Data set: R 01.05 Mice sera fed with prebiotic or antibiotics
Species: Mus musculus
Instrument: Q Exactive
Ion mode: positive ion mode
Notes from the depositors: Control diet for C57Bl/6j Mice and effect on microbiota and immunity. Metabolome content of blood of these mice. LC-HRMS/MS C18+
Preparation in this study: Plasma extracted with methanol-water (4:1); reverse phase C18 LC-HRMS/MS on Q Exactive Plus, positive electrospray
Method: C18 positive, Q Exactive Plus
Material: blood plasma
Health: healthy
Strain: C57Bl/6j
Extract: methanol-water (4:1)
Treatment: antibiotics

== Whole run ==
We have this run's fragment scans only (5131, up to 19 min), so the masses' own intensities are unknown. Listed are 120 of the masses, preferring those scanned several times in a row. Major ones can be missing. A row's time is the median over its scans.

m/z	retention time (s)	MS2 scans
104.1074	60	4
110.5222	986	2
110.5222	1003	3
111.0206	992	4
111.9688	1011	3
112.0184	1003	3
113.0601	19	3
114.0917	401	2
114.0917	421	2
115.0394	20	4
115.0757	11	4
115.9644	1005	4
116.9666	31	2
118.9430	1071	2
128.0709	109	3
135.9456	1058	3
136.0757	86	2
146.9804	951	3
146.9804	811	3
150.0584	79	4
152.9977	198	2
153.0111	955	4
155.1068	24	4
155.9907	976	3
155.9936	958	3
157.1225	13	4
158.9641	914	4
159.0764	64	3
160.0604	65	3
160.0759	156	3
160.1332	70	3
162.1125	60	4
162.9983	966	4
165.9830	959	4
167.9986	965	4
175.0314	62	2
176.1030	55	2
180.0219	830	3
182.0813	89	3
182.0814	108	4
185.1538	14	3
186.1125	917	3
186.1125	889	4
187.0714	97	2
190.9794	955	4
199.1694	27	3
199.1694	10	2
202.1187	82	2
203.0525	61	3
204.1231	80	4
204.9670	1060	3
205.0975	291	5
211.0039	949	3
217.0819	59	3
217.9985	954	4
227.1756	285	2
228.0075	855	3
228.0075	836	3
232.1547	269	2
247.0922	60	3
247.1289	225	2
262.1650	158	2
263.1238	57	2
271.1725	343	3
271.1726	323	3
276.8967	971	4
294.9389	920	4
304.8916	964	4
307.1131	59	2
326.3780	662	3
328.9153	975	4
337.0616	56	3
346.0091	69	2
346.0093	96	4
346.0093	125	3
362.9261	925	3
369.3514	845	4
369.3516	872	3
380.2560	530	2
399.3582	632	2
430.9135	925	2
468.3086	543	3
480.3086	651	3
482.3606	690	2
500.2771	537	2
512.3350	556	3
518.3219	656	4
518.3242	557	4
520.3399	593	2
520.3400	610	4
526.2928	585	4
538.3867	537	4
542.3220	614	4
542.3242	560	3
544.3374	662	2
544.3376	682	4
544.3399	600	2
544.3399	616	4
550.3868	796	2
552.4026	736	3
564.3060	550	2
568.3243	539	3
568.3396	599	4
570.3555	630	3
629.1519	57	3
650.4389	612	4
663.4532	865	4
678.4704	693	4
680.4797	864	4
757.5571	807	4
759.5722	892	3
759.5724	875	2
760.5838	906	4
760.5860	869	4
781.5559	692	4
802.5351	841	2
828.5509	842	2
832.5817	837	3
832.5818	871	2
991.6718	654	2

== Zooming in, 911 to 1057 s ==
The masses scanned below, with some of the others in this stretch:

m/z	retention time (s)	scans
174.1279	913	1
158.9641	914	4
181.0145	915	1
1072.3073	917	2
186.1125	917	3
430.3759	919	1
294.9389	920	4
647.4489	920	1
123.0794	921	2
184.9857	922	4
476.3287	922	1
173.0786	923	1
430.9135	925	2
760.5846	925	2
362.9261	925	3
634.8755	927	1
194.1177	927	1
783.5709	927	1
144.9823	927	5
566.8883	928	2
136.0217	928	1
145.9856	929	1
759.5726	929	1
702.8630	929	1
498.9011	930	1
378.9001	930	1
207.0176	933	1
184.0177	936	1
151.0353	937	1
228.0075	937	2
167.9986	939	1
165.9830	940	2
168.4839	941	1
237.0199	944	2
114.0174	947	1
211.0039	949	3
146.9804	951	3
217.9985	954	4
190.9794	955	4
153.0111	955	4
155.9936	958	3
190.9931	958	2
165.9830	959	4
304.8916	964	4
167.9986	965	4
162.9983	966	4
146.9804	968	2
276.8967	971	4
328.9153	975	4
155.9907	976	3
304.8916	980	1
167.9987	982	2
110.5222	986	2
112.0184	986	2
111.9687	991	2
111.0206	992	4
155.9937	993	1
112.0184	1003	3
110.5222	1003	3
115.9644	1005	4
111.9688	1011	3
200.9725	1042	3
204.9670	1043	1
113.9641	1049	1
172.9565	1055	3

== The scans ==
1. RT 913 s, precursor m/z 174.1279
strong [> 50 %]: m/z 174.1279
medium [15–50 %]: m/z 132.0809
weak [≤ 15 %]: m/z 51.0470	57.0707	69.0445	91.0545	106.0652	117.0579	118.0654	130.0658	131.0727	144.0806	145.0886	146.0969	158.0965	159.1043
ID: [M+H]+ of C12H15N, probably 2,2,4-Trimethyl-1,2-dihydroquinoline, CC1=CC(C)(C)Nc2ccccc21.
Possible structures for C12H15N [M+H]+ (probability):
2,2,4-Trimethyl-1,2-dihydroquinoline, CC1=CC(C)(C)Nc2ccccc21: 0.88
something else: 0.12
Peaks:
57.0707 C4H9+
91.0545 C7H7+
106.0652 C7H8N+
118.0654 C8H8N+
132.0809 C9H10N+
144.0806 C10H10N+
145.0886 C10H11N+•
146.0969 C10H12N+
158.0965 C11H12N+
159.1043 C11H13N+•
174.1279 precursor

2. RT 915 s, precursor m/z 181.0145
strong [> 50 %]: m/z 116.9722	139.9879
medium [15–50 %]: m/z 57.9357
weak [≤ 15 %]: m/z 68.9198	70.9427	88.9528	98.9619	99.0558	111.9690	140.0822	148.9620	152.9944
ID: Reads as inorganic or metal-containing ion.

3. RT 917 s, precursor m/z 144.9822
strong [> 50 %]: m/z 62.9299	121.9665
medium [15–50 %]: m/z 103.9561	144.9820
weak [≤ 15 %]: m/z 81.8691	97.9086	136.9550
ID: Reads as inorganic or metal-containing ion. A better scan would help confirm this.

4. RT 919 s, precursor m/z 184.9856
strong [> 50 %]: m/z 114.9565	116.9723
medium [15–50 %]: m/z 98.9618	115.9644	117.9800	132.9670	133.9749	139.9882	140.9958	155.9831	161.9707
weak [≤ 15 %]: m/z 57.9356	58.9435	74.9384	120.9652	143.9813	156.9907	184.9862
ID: Reads as inorganic or metal-containing ion.

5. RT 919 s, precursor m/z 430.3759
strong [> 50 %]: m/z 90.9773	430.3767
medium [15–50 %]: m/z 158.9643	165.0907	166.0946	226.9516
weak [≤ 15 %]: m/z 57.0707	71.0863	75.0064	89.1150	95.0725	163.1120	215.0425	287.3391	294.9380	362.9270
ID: Ion formula C29H49O2+; adduct and structure open. The selected precursor is its M+1 isotope peak.

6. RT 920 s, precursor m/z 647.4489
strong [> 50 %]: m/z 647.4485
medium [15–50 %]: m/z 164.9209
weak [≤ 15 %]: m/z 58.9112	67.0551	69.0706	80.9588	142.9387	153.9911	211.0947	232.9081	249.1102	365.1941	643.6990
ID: Best ion formula, uncertain: C36H64NaO8+.

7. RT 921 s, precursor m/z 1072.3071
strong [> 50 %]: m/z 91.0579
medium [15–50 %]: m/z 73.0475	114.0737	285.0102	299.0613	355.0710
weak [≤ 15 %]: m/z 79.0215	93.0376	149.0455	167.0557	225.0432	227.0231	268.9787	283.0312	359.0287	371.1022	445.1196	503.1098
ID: Reads as siloxane background ion.

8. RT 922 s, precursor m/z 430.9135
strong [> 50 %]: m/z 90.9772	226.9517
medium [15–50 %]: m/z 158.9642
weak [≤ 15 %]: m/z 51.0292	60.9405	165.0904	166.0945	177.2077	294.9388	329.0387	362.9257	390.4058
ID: Reads as salt cluster ion.

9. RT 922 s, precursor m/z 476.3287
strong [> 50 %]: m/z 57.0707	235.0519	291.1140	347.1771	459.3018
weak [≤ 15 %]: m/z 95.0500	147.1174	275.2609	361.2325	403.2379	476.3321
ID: Best ion formula, uncertain: C28H47NO3P+.

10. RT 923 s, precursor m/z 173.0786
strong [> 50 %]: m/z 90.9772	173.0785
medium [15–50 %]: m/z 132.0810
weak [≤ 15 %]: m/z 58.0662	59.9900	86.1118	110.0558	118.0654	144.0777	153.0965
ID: No confident formula. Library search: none.

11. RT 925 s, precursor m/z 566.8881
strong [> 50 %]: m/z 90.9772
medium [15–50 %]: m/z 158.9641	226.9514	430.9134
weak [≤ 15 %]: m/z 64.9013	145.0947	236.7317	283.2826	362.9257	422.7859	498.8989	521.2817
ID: Reads as salt cluster ion.

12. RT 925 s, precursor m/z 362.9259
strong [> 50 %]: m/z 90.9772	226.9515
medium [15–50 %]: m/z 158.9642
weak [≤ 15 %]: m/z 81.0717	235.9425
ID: Reads as salt cluster ion.

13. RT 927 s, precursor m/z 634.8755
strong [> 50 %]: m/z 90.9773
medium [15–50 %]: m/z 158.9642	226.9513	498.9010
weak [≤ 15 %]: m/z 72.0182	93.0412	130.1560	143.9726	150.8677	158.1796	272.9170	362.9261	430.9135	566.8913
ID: Reads as salt cluster ion.

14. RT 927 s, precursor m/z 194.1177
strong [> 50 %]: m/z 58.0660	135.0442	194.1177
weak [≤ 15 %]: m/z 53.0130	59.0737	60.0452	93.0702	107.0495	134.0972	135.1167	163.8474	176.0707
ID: Tentatively (4-carboxyphenyl)methyl-trimethylazanium, C[N+](C)(C)Cc1ccc(C(=O)O)cc1 (C11H16NO2, [M]+).
Possible structures for C11H16NO2 [M]+ (probability):
(4-carboxyphenyl)methyl-trimethylazanium, C[N+](C)(C)Cc1ccc(C(=O)O)cc1: 0.56
(3-carboxyphenyl)methyl-trimethylazanium, C[N+](C)(C)Cc1cccc(C(=O)O)c1: 0.06
something else: 0.38
Peaks:
58.0660 C3H8N+
60.0452 C2H6NO+
107.0495 C7H7O+
135.0442 C8H7O2+
135.1167 C10H15+
194.1177 precursor

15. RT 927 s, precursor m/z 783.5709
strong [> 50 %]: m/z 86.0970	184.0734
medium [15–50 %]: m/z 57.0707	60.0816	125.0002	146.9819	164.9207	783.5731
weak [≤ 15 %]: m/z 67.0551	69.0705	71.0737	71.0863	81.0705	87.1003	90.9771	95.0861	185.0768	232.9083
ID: Best ion formula, uncertain: C42H82NNaO8P+. The selected precursor is its M+1 isotope peak.

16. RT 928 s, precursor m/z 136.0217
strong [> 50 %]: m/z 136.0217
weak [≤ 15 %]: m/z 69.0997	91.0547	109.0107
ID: Ion formula C7H6NS+; adduct and structure open.

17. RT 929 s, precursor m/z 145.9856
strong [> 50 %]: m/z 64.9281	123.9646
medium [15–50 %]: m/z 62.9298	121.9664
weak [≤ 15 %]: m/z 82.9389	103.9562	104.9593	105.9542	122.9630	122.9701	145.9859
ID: Reads as inorganic or metal-containing ion.

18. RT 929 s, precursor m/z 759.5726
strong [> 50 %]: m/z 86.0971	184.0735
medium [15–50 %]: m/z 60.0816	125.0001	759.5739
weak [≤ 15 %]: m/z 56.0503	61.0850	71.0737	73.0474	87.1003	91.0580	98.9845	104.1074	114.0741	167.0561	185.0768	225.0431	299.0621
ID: Probably PC 34:2, C42H80NO8P, as [M+H]+. The selected precursor is its M+1 isotope peak.

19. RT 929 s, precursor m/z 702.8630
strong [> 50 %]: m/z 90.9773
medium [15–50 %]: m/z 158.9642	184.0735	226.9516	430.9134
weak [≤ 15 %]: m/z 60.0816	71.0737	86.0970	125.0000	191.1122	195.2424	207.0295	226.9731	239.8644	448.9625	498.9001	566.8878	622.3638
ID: No confident formula. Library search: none.

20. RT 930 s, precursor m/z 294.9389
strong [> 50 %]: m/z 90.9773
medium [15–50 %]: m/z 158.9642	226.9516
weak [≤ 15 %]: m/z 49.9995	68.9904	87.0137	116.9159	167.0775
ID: Reads as salt cluster ion.

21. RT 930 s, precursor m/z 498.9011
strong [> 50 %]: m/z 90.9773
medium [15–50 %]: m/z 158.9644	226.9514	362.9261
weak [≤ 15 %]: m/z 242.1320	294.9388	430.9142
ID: Reads as salt cluster ion.

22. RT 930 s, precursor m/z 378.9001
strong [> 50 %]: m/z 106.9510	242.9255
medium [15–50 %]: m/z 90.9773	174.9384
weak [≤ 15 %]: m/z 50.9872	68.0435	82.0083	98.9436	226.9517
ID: Reads as inorganic or metal-containing ion.

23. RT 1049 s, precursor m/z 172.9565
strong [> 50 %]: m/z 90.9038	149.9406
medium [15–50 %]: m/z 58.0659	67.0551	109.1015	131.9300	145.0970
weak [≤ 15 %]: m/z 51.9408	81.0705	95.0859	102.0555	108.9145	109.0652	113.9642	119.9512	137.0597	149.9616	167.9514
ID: Reads as inorganic or metal-containing ion.

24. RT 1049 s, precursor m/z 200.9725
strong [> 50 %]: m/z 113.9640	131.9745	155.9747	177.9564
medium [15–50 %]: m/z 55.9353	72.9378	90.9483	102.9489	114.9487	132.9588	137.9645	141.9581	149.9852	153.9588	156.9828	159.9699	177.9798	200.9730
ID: Reads as inorganic or metal-containing ion.

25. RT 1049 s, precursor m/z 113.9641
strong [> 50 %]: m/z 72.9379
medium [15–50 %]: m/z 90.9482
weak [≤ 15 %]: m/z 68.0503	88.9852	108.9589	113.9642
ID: Likely iron adduct ion: FeC2H4NO+. A better scan would help confirm this.

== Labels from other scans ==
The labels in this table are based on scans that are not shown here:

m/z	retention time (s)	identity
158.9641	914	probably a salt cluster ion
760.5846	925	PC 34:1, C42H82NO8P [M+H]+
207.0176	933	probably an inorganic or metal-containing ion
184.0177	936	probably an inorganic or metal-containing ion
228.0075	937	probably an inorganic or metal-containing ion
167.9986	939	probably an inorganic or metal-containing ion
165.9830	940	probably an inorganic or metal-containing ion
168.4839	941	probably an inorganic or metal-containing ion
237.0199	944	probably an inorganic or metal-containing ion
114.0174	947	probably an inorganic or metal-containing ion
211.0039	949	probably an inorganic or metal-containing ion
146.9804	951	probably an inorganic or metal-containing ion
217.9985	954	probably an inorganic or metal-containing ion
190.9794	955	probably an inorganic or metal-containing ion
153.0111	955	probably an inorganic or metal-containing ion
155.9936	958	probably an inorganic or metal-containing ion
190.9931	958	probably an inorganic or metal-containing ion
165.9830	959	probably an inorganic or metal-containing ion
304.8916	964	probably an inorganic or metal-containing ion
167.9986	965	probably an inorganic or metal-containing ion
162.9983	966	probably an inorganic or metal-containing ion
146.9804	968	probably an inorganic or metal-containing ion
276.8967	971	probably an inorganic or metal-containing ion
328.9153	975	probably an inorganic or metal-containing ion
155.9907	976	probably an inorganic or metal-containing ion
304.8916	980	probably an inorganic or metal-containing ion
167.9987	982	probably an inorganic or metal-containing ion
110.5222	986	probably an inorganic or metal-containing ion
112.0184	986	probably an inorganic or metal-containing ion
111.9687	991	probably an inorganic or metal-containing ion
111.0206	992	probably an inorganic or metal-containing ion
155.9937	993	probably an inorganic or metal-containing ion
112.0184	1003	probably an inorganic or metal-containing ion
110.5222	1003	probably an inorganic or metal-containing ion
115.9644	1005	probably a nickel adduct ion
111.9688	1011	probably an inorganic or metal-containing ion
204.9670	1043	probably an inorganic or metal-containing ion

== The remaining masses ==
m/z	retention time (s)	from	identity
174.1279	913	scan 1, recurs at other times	likely 2,2,4-Trimethyl-1,2-dihydroquinoline, C12H15N [M+H]+, usually a lab contaminant (perhaps background, or a peak's tail)
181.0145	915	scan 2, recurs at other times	probably an inorganic or metal-containing ion (perhaps background, or a peak's tail)
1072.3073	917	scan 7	probably a siloxane background ion
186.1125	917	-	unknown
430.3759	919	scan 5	perhaps an isotope peak of C29H49O2+
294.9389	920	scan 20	probably a salt cluster ion
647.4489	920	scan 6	tentatively C36H64NaO8+
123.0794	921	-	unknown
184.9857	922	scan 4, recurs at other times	probably an inorganic or metal-containing ion (perhaps background, or a peak's tail)
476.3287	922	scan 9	tentatively C28H47NO3P+
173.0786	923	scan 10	unknown
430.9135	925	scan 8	probably a salt cluster ion
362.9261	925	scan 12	probably a salt cluster ion
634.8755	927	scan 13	probably a salt cluster ion
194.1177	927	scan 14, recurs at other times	tentatively (4-carboxyphenyl)methyl-trimethylazanium, C11H16NO2 [M]+, usually a lab contaminant (perhaps background, or a peak's tail)
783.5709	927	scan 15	perhaps an isotope peak of C42H82NNaO8P+
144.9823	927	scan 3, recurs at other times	probably an inorganic or metal-containing ion (perhaps background, or a peak's tail)
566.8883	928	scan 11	probably a salt cluster ion
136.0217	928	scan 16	probably C7H6NS+
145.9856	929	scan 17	probably an inorganic or metal-containing ion
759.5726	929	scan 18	perhaps an isotope peak of C42H81NO8P+
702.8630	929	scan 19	unknown
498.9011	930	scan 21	probably a salt cluster ion
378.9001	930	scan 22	probably an inorganic or metal-containing ion
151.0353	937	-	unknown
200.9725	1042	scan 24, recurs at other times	probably an inorganic or metal-containing ion (perhaps background, or a peak's tail)
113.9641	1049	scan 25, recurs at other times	probably an iron adduct ion (perhaps background, or a peak's tail)
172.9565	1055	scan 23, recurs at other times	probably an inorganic or metal-containing ion (perhaps background, or a peak's tail)